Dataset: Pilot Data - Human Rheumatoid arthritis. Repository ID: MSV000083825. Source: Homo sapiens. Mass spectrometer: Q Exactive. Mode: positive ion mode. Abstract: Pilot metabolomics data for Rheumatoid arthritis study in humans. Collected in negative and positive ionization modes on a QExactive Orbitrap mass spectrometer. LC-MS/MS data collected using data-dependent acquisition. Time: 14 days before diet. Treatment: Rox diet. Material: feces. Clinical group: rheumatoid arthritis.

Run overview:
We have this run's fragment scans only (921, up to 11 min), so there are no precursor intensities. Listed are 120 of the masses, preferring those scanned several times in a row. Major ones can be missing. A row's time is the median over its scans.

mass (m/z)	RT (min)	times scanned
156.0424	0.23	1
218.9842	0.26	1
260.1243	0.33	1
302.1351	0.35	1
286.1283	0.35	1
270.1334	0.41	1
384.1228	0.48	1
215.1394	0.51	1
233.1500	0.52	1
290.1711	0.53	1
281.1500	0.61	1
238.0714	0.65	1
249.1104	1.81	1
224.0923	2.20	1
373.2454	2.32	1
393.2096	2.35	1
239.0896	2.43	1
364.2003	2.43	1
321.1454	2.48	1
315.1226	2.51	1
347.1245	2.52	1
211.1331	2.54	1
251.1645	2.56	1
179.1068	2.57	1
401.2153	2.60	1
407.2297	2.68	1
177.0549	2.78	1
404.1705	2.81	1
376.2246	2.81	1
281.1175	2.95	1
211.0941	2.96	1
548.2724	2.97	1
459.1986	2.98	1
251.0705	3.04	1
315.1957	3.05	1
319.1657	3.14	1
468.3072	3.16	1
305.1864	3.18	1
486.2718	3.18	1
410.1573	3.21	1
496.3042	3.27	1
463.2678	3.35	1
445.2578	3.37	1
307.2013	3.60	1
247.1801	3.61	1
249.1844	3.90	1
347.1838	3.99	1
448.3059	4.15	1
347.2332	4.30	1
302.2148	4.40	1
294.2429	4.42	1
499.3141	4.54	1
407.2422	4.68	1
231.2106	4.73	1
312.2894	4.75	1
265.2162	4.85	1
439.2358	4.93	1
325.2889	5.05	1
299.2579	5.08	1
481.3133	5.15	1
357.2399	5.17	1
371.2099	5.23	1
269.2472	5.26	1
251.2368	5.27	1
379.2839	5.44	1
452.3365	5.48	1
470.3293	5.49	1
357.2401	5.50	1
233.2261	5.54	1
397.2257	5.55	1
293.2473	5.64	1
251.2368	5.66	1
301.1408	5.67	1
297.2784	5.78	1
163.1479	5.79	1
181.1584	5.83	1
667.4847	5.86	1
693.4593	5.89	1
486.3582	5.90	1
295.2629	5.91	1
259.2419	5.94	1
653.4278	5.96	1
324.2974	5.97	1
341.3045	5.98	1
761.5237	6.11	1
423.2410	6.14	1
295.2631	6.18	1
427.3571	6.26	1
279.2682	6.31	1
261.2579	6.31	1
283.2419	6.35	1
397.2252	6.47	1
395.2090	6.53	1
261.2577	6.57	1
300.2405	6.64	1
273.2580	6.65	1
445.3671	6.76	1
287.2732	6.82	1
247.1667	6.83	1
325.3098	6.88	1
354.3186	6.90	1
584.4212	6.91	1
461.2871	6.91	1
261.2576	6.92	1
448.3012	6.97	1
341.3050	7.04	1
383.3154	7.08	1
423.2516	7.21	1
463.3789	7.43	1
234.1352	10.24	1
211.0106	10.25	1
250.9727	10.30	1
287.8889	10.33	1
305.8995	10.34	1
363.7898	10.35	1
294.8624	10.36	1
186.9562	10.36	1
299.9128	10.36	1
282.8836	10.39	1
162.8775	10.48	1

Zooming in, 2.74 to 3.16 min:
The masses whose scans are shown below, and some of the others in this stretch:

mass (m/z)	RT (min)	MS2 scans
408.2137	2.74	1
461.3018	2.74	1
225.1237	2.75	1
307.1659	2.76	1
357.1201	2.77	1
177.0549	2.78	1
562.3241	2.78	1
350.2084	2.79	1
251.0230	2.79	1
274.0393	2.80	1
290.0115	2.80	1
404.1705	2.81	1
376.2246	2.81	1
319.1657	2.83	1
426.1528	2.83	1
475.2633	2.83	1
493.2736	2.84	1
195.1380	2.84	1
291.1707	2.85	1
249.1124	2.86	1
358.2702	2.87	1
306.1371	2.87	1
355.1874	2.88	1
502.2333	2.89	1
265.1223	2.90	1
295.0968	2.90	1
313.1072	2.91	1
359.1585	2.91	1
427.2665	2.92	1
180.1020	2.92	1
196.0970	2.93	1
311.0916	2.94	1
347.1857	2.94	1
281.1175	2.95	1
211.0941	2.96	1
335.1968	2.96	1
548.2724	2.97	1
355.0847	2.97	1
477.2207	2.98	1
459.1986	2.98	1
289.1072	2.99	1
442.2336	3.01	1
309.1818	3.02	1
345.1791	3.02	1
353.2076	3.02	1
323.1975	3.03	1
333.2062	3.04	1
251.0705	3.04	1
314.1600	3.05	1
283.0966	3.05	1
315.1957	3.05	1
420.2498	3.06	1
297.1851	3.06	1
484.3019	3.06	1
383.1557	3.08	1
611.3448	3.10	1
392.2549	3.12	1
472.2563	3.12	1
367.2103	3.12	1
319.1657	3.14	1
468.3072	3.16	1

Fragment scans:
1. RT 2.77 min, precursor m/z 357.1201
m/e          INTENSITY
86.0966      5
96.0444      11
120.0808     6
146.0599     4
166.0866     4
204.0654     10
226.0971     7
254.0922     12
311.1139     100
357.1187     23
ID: Ion formula probably C17H22KN2O4+. Another ion of the same compound would help confirm this.

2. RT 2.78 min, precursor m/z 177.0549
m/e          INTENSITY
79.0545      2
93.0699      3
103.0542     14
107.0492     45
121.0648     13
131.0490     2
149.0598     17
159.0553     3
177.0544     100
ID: Level 3: related to the [M+H-H2O]+ ion of 3-(2-hydroxyphenyl)propanoate, O=C(O)CCc1ccccc1O, with +CO (+27.9949 Da). (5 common, 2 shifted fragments) That gives C10H9O3+. Treat the relationship as a lead only.
Peak formulas, by exact mass:
m/z 79.0545 C6H7+ (loss of C4H2O3)
m/z 93.0699 C7H9+ (loss of C3O3)
m/z 103.0542 C8H7+ (loss of C2H2O3)
m/z 107.0492 C7H7O+ (loss of C3H2O2)
m/z 121.0648 C8H9O+ (loss of C2O2)
m/z 131.0490 C9H7O+ (loss of CH2O2)
m/z 149.0598 C9H9O2+ (loss of CO)
m/z 177.0544 precursor

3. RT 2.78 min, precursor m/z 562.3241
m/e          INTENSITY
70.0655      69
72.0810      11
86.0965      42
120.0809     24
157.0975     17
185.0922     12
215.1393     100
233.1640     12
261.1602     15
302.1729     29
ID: Likely formula C28H43N5O7 ([M+H]+, ion C28H44N5O7+).
Peak formulas, by exact mass:
m/z 70.0655 C4H8N+
m/z 72.0810 C4H10N+
m/z 86.0965 C5H12N+
m/z 120.0809 C8H10N+
m/z 157.0975 C7H13N2O2+
m/z 185.0922 C8H13N2O3+
m/z 215.1393 C10H19N2O3+
m/z 233.1640 C14H21N2O+
m/z 261.1602 C15H21N2O2+

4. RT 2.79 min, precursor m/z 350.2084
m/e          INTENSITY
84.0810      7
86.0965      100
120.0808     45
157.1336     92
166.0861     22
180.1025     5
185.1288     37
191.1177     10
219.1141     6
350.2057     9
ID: Likely Ile-Ala-Phe, CCC(C)C(N)C(=O)NC(C)C(=O)NC(Cc1ccccc1)C(=O)O or a close isomer (C18H27N3O4, [M+H]+). Likely class: Polypeptides.
Peak formulas, by exact mass:
m/z 84.0810 C5H10N+
m/z 86.0965 C5H12N+
m/z 120.0808 C8H10N+
m/z 157.1336 C8H17N2O+
m/z 166.0861 C9H12NO2+
m/z 180.1025 C10H14NO2+
m/z 185.1288 C9H17N2O2+
m/z 191.1177 C11H15N2O+
m/z 350.2057 precursor

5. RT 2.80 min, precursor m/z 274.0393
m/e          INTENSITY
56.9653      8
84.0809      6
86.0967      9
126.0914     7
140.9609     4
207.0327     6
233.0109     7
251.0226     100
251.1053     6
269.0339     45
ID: Small ions: 84.0809 C5H10N+. No formula scored well. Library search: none.

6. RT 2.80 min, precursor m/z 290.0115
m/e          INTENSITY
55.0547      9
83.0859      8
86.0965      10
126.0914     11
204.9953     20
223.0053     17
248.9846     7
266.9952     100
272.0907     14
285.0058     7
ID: Small ions: 86.0965 C5H12N+, 83.0859 C6H11+, 55.0547 C4H7+. No formula scored well. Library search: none.

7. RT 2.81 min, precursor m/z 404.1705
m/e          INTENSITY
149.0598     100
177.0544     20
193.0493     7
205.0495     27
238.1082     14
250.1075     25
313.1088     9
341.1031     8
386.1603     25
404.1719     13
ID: Composition C21H26NO7+; not identified further.
Peak formulas, by exact mass:
m/z 149.0598 C9H9O2+
m/z 177.0544 C10H9O3+
m/z 193.0493 C10H9O4+
m/z 205.0495 C11H9O4+
m/z 238.1082 C12H16NO4+
m/z 250.1075 C13H16NO4+
m/z 341.1031 C19H17O6+
m/z 386.1603 C21H24NO6+ (loss of H2O)
m/z 404.1719 precursor

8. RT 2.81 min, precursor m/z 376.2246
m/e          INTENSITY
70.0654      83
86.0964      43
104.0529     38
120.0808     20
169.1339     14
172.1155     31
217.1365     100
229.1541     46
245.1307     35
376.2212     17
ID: Small ions: 169.1339 C9H17N2O+, 120.0808 C8H10N+, 86.0964 C5H12N+, 70.0654 C4H8N+. Possible markers: 120.0808 (phenylalanine immonium), 86.0964 (leucine or isoleucine immonium), 70.0654 (proline immonium). No formula scored well. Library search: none.

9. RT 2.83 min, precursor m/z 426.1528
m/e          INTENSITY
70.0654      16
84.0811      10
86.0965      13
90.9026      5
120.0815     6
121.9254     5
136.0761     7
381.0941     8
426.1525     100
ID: Composition C21H25NNaO7+; not identified further. Another ion of the same compound would help confirm this.
Peak formulas, by exact mass:
m/z 70.0654 C4H8N+
m/z 84.0811 C5H10N+
m/z 86.0965 C5H12N+
m/z 120.0815 C8H10N+
m/z 136.0761 C8H10NO+
m/z 381.0941 C19H18NaO7+ (loss of C2H7N)
m/z 426.1525 precursor

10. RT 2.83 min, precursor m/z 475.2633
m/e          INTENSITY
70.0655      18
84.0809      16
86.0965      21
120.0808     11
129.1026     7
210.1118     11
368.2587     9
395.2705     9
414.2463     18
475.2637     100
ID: Small ions: 129.1026 C6H13N2O+, 120.0808 C8H10N+, 86.0965 C5H12N+, 84.0809 C5H10N+, 70.0655 C4H8N+. Possible markers: 120.0808 (phenylalanine immonium), 86.0965 (leucine or isoleucine immonium), 84.0809 (lysine or pipecolate immonium). No formula scored well. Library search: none.

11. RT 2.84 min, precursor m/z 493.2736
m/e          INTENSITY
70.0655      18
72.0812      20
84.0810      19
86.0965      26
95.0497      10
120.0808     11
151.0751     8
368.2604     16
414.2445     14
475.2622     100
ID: Small ions: 120.0808 C8H10N+, 95.0497 C6H7O+, 86.0965 C5H12N+, 84.0810 C5H10N+, 72.0812 C4H10N+, 70.0655 C4H8N+. Possible markers: 86.0965 (leucine or isoleucine immonium), 84.0810 (lysine or pipecolate immonium), 70.0655 (proline immonium). No formula scored well. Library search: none.

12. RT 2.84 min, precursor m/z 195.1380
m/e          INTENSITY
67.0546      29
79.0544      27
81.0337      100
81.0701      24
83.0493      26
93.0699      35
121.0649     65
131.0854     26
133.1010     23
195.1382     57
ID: Composition C12H19O2+; not identified further.
Peak formulas, by exact mass:
m/z 67.0546 C5H7+
m/z 79.0544 C6H7+
m/z 81.0337 C5H5O+
m/z 81.0701 C6H9+
m/z 83.0493 C5H7O+
m/z 93.0699 C7H9+
m/z 121.0649 C8H9O+ (loss of C4H10O)
m/z 131.0854 C10H11+
m/z 133.1010 C10H13+ (loss of C2H6O2)
m/z 195.1382 precursor

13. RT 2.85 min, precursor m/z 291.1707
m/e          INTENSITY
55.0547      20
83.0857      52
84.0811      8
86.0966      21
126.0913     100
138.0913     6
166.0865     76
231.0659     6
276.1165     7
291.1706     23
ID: Ion formula probably C16H23N2O3+.
Peak formulas, by exact mass:
m/z 55.0547 C4H7+
m/z 83.0857 C6H11+
m/z 84.0811 C5H10N+
m/z 86.0966 C5H12N+
m/z 126.0913 C7H12NO+
m/z 138.0913 C8H12NO+
m/z 166.0865 C9H12NO2+
m/z 291.1706 precursor

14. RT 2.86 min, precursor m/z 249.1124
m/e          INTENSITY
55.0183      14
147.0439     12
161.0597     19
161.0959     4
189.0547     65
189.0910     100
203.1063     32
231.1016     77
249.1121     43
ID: Composition C14H17O4+; not identified further.
Peak formulas, by exact mass:
m/z 55.0183 C3H3O+
m/z 147.0439 C9H7O2+
m/z 161.0597 C10H9O2+ (loss of C4H8O2)
m/z 161.0959 C11H13O+ (loss of C3H4O3)
m/z 189.0547 C11H9O3+ (loss of C3H8O)
m/z 189.0910 C12H13O2+ (loss of C2H4O2)
m/z 203.1063 C13H15O2+ (loss of CH2O2)
m/z 231.1016 C14H15O3+ (loss of H2O)
m/z 249.1121 precursor

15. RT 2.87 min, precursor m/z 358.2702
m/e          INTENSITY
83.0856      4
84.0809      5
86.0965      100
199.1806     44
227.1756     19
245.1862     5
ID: Likely formula C18H35N3O4 ([M+H]+, ion C18H36N3O4+).
Chance of each structure for C18H35N3O4 [M+H]+:
Leu-leu-leu, CC(C)CC(N)C(=O)NC(CC(C)C)C(=O)NC(CC(C)C)C(=O)O: 0.15
Ile-Ile-Ile, CCC(C)C(N)C(=O)NC(C(=O)NC(C(=O)O)C(C)CC)C(C)CC: 0.04
none of these: 0.81
Peak formulas, by exact mass:
m/z 83.0856 C6H11+
m/z 84.0809 C5H10N+
m/z 86.0965 C5H12N+
m/z 199.1806 C11H23N2O+
m/z 227.1756 C12H23N2O2+
m/z 245.1862 C12H25N2O3+

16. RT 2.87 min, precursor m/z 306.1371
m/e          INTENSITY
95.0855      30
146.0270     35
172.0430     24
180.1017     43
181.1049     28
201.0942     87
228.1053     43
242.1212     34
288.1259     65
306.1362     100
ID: Likely formula C13H23NO5S ([M+H]+, ion C13H24NO5S+). Likely class: Carboxylic acids and derivatives.
Peak formulas, by exact mass:
m/z 95.0855 C7H11+
m/z 146.0270 C5H8NO2S+
m/z 172.0430 C7H10NO2S+
m/z 180.1017 C10H14NO2+
m/z 181.1049 C11H17S+
m/z 201.0942 C10H17O2S+
m/z 228.1053 C11H18NO2S+ (loss of C2H6O3)
m/z 242.1212 C12H20NO2S+ (loss of CH2O2 + H2O)
m/z 288.1259 C13H22NO4S+ (loss of H2O)
m/z 306.1362 precursor

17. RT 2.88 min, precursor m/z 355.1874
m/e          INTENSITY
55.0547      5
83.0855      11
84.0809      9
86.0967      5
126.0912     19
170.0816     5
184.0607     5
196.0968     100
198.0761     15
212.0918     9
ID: Composition C20H28NaO4+; not identified further. Another ion of the same compound would help confirm this. Much of the strong signal is not assigned to this ion.

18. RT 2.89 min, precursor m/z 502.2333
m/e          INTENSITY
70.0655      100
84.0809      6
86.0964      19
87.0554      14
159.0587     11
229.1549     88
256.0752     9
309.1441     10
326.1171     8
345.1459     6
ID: Likely formula C21H35N5O7S ([M+H]+, ion C21H36N5O7S+).
Peak formulas, by exact mass:
m/z 70.0655 C4H8N+
m/z 84.0809 C5H10N+
m/z 86.0964 C5H12N+
m/z 87.0554 C3H7N2O+
m/z 159.0587 C6H11N2OS+
m/z 229.1549 C11H21N2O3+
m/z 309.1441 C15H21N2O5+
m/z 326.1171 C14H20N3O4S+

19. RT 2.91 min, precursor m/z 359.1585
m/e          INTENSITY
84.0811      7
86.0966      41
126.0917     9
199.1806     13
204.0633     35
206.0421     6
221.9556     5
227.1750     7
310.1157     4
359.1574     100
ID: Ion formula probably C17H24N2NaO5+.
Peak formulas, by exact mass:
m/z 84.0811 C5H10N+
m/z 86.0966 C5H12N+
m/z 126.0917 C7H12NO+
m/z 204.0633 C9H11NNaO3+
m/z 206.0421 C8H9NNaO4+
m/z 359.1574 precursor

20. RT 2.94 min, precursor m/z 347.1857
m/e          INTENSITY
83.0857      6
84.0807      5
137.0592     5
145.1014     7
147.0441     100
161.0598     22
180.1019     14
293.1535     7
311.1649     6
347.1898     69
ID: Small ions: 145.1014 C11H13+, 83.0857 C6H11+. No formula scored well. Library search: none.

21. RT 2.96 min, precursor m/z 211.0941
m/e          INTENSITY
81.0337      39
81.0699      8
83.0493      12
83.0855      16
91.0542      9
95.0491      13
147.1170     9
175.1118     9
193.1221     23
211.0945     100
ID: Ion formula probably C9H16NaO4+.
Chance of each structure for C9H16O4 [M+Na]+:
Azelaic acid, O=C(O)CCCCCCCC(=O)O: 0.27
Suberic acid monomethyl ester, COC(=O)CCCCCCC(=O)O: 0.04
none of these: 0.69
Peak formulas, by exact mass:
m/z 81.0337 C5H5O+
m/z 81.0699 C6H9+
m/z 83.0493 C5H7O+
m/z 83.0855 C6H11+
m/z 91.0542 C7H7+
m/z 95.0491 C6H7O+
m/z 211.0945 precursor

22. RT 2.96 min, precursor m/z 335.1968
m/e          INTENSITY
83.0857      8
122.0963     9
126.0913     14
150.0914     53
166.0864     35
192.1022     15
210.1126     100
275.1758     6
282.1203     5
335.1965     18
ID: Ion formula probably C18H27N2O4+.
Peak formulas, by exact mass:
m/z 83.0857 C6H11+
m/z 122.0963 C8H12N+
m/z 126.0913 C7H12NO+
m/z 150.0914 C9H12NO+
m/z 166.0864 C9H12NO2+
m/z 192.1022 C11H14NO2+
m/z 210.1126 C11H16NO3+
m/z 275.1758 C16H23N2O2+ (loss of C2H4O2)
m/z 335.1965 precursor

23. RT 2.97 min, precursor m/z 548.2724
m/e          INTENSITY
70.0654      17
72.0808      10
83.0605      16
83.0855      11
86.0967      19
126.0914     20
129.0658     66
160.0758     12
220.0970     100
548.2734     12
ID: Small ions: 129.0658 C5H9N2O2+, 126.0914 C7H12NO+, 86.0967 C5H12N+, 83.0855 C6H11+, 83.0605 C4H7N2+, 72.0808 C4H10N+, 70.0654 C4H8N+. Possible markers: 86.0967 (leucine or isoleucine immonium), 70.0654 (proline immonium). Tentative formulas, best first: C29H39N3NaO6+, score 0.10. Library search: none.

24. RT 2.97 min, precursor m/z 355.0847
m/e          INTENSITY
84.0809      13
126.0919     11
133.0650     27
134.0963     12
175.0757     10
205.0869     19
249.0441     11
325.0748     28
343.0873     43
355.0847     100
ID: Mass differences fit CH2O to 325.0748. Small ions: 134.0963 C9H12N+, 126.0919 C7H12NO+, 84.0809 C5H10N+. Possible markers: 84.0809 (lysine or pipecolate immonium). No formula scored well. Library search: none.

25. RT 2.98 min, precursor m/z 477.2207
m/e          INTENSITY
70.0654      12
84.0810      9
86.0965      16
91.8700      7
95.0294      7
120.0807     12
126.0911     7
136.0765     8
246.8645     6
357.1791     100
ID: Small ions: 126.0911 C7H12NO+, 120.0807 C8H10N+, 86.0965 C5H12N+, 84.0810 C5H10N+, 70.0654 C4H8N+. Possible markers: 86.0965 (leucine or isoleucine immonium). No formula scored well. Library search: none.

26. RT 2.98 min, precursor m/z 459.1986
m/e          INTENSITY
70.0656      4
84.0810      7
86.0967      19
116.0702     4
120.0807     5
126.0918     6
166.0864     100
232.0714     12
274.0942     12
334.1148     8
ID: Small ions: 166.0864 C9H12NO2+, 126.0918 C7H12NO+, 120.0807 C8H10N+, 86.0967 C5H12N+, 84.0810 C5H10N+. Possible markers: 86.0967 (leucine or isoleucine immonium). No formula scored well. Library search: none.

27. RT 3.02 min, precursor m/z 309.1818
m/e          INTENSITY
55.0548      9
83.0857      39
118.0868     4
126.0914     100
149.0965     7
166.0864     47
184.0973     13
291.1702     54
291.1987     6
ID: Small ions: 166.0864 C9H12NO2+, 149.0965 C10H13O+, 126.0914 C7H12NO+, 83.0857 C6H11+, 55.0548 C4H7+. No formula scored well. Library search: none.

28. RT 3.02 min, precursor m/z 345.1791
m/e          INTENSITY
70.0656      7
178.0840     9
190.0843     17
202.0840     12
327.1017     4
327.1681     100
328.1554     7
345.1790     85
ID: Ion formula probably C17H26N2NaO4+. A better scan would help confirm this.
Peak formulas, by exact mass:
m/z 70.0656 C4H8N+
m/z 178.0840 C8H13NNaO2+
m/z 190.0843 C9H13NNaO2+
m/z 202.0840 C10H13NNaO2+
m/z 327.1681 C17H24N2NaO3+ (loss of H2O)
m/z 345.1790 precursor

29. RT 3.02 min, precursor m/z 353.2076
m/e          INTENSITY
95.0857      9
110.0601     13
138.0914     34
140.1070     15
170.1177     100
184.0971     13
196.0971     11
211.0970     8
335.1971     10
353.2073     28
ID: Mass differences fit H2O to 335.1971. Tentative formulas, best first: C18H29N2O5+, score 0.83. Under C18H29N2O5+: fragment formulas: 335.1971 C18H27N2O4+, 211.0970 C11H15O4+, 196.0971 C10H14NO3+, 184.0971 C9H14NO3+, 170.1177 C9H16NO2+, 140.1070 C8H14NO+, 138.0914 C8H12NO+, 110.0601 C6H8NO+, 95.0857 C7H11+. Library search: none.

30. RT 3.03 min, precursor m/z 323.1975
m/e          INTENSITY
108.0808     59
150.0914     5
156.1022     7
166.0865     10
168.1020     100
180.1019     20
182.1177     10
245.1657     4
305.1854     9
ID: Ion formula probably C17H27N2O4+.
Peak formulas, by exact mass:
m/z 108.0808 C7H10N+
m/z 150.0914 C9H12NO+
m/z 156.1022 C8H14NO2+
m/z 166.0865 C9H12NO2+
m/z 168.1020 C9H14NO2+
m/z 180.1019 C10H14NO2+
m/z 182.1177 C10H16NO2+
m/z 245.1657 C15H21N2O+ (loss of C2H6O3)
m/z 305.1854 C17H25N2O3+ (loss of H2O)

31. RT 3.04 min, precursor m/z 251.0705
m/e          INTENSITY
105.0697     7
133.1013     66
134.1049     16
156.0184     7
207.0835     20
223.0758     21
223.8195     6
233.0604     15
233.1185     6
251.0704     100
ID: Composition C16H11O3+; not identified further. A better scan would help confirm this.

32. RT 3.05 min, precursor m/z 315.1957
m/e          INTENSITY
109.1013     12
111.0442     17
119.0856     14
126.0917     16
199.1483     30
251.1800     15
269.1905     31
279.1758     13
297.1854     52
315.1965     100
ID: Mass differences fit H2O to 297.1854, 2 H2O to 279.1758, CH2O2 to 269.1905, CH2O2 + H2O to 251.1800. Small ions: 126.0917 C7H12NO+, 119.0856 C9H11+, 111.0442 C6H7O2+, 109.1013 C8H13+. No formula scored well. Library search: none.

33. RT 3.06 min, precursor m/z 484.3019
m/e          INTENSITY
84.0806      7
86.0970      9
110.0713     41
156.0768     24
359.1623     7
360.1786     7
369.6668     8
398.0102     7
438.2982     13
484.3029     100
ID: Likely formula C24H41N3O7 ([M+H]+, ion C24H42N3O7+). Likely class: Carboxylic acids and derivatives. A better scan would help confirm this.
Peak formulas, by exact mass:
m/z 84.0806 C5H10N+
m/z 86.0970 C5H12N+
m/z 110.0713 C5H8N3+
m/z 156.0768 C6H10N3O2+
m/z 484.3029 precursor

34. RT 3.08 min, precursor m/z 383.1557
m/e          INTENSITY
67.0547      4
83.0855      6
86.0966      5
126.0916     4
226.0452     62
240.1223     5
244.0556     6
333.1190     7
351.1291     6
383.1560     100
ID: Small ions: 126.0916 C7H12NO+, 86.0966 C5H12N+, 83.0855 C6H11+, 67.0547 C5H7+. Tentative formulas, best first: C16H23N4O7+, score 0.35. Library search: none.

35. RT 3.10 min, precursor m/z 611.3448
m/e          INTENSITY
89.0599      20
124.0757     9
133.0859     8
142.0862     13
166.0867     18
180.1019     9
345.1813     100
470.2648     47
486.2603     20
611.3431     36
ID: Likely formula C33H46N4O7 ([M+H]+, ion C33H47N4O7+). Likely class: Tetrapyrroles and derivatives.
Chance of each structure for C33H46N4O7 [M+H]+:
CCC1C(C=C2NC(Cc3[nH]c(CC4NC(=O)C(C(C)O)=C4C)c(C)c3CCC(=O)O)=C(CCC(=O)O)C2C)NC(=O)C1C: 0.09
CCC1C(CC2=NC(Cc3[nH]c(CC4NC(=O)C(CCO)=C4C)c(C)c3CCC(=O)O)C(CCC(=O)O)=C2C)NC(=O)C1C (in silico): 0.07
CCC1=C(C)C(Cc2[nH]c(Cc3[nH]c(CC4NC(=O)C(C)C4CCO)c(C)c3CCC(=O)O)c(CCC(=O)O)c2C)NC1=O (in silico): 0.04
none of these: 0.80
Peak formulas, by exact mass:
m/z 124.0757 C7H10NO+
m/z 142.0862 C7H12NO2+
m/z 166.0867 C9H12NO2+
m/z 180.1019 C10H14NO2+
m/z 345.1813 C19H25N2O4+
m/z 470.2648 C26H36N3O5+
m/z 486.2603 C26H36N3O6+
m/z 611.3431 precursor

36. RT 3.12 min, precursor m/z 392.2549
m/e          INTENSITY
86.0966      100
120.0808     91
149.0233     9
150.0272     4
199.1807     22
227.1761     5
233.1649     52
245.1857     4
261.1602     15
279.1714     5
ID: Tentatively Leu-Leu-Phe, CC(C)CC(N)C(=O)NC(CC(C)C)C(=O)NC(Cc1ccccc1)C(=O)O or a related isomer (C21H33N3O4, [M+H]+). Likely class: Polypeptides.
Chance of each structure for C21H33N3O4 [M+H]+:
Leu-Leu-Phe, CC(C)CC(N)C(=O)NC(CC(C)C)C(=O)NC(Cc1ccccc1)C(=O)O: 0.21
Ile-Leu-Phe, CCC(C)C(N)C(=O)NC(CC(C)C)C(=O)NC(Cc1ccccc1)C(=O)O: 0.05
Leu-Ile-Phe, CCC(C)C(NC(=O)C(N)CC(C)C)C(=O)NC(Cc1ccccc1)C(=O)O: 0.05
Ile-Ile-Phe, CCC(C)C(N)C(=O)NC(C(=O)NC(Cc1ccccc1)C(=O)O)C(C)CC: 0.04
none of these: 0.65
Peak formulas, by exact mass:
m/z 86.0966 C5H12N+
m/z 120.0808 C8H10N+
m/z 149.0233 C8H5O3+
m/z 199.1807 C11H23N2O+
m/z 227.1761 C12H23N2O2+
m/z 233.1649 C14H21N2O+
m/z 245.1857 C12H25N2O3+
m/z 261.1602 C15H21N2O2+
m/z 279.1714 C15H23N2O3+

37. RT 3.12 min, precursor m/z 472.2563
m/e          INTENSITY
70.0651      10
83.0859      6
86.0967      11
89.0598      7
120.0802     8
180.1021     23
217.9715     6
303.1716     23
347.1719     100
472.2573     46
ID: Small ions: 89.0598 C4H9O2+, 86.0967 C5H12N+, 83.0859 C6H11+, 70.0651 C4H8N+. No formula scored well. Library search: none.

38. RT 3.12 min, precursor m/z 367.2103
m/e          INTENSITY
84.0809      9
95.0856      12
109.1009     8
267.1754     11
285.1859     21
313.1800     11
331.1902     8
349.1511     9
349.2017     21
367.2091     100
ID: Mass differences fit 2 H2O to 331.1902, 3 H2O to 313.1800. Small ions: 109.1009 C8H13+, 95.0856 C7H11+, 84.0809 C5H10N+. Possible markers: 84.0809 (lysine or pipecolate immonium). No formula scored well. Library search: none.

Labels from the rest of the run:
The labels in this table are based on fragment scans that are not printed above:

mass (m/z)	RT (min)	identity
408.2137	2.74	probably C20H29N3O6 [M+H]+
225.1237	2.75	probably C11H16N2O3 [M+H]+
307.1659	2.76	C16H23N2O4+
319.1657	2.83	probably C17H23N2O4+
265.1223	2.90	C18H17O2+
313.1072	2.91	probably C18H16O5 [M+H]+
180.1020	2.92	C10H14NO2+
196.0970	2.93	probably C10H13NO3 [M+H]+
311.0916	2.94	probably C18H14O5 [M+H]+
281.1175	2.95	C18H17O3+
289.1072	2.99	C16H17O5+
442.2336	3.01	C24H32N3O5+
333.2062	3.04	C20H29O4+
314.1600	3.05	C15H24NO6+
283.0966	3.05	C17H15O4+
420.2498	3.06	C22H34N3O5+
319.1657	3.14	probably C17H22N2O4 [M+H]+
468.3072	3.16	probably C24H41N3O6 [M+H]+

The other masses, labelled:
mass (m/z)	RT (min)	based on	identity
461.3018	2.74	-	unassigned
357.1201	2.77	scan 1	tentatively C17H22KN2O4+
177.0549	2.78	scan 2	C10H9O3+
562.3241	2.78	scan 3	probably C28H43N5O7 [M+H]+
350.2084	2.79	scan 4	likely Ile-Ala-Phe or an isomer, C18H27N3O4 [M+H]+
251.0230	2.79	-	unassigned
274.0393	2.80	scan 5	unassigned
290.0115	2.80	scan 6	unassigned
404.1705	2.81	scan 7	C21H26NO7+
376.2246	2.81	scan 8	unassigned
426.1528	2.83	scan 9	probably C21H25NNaO7+
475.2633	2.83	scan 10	unassigned
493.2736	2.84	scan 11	unassigned
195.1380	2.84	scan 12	C12H19O2+
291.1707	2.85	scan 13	tentatively C16H23N2O3+
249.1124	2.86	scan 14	C14H17O4+
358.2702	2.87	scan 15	probably C18H35N3O4 [M+H]+
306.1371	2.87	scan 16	probably C13H23NO5S [M+H]+
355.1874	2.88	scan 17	probably C20H28NaO4+ (the spectrum may be mixed)
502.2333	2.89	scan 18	probably C21H35N5O7S [M+H]+
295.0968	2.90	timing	probably [M+H-H2O]+ of the molecule that gives 313.1072 (C18H16O5)
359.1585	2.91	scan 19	tentatively C17H24N2NaO5+
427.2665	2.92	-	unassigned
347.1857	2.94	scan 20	unassigned
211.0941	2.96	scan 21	tentatively C9H16NaO4+
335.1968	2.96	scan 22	tentatively C18H27N2O4+
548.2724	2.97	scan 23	unassigned
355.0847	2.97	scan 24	unassigned
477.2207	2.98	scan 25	unassigned
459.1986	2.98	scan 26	unassigned
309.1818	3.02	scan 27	unassigned
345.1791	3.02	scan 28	tentatively C17H26N2NaO4+
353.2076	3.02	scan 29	unassigned
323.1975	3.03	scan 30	tentatively C17H27N2O4+
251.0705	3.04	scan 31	probably C16H11O3+
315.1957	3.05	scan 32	unassigned
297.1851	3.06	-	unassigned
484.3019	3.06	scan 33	probably C24H41N3O7 [M+H]+
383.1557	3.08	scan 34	unassigned
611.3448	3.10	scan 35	probably C33H46N4O7 [M+H]+
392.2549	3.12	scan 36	tentatively Leu-Leu-Phe or an isomer, C21H33N3O4 [M+H]+
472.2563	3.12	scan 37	unassigned
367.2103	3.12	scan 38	unassigned

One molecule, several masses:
- At 2.91 min, 2 masses probably come from one molecule, C18H16O5: 313.1072 [M+H]+ and 295.0968 [M+H-H2O]+.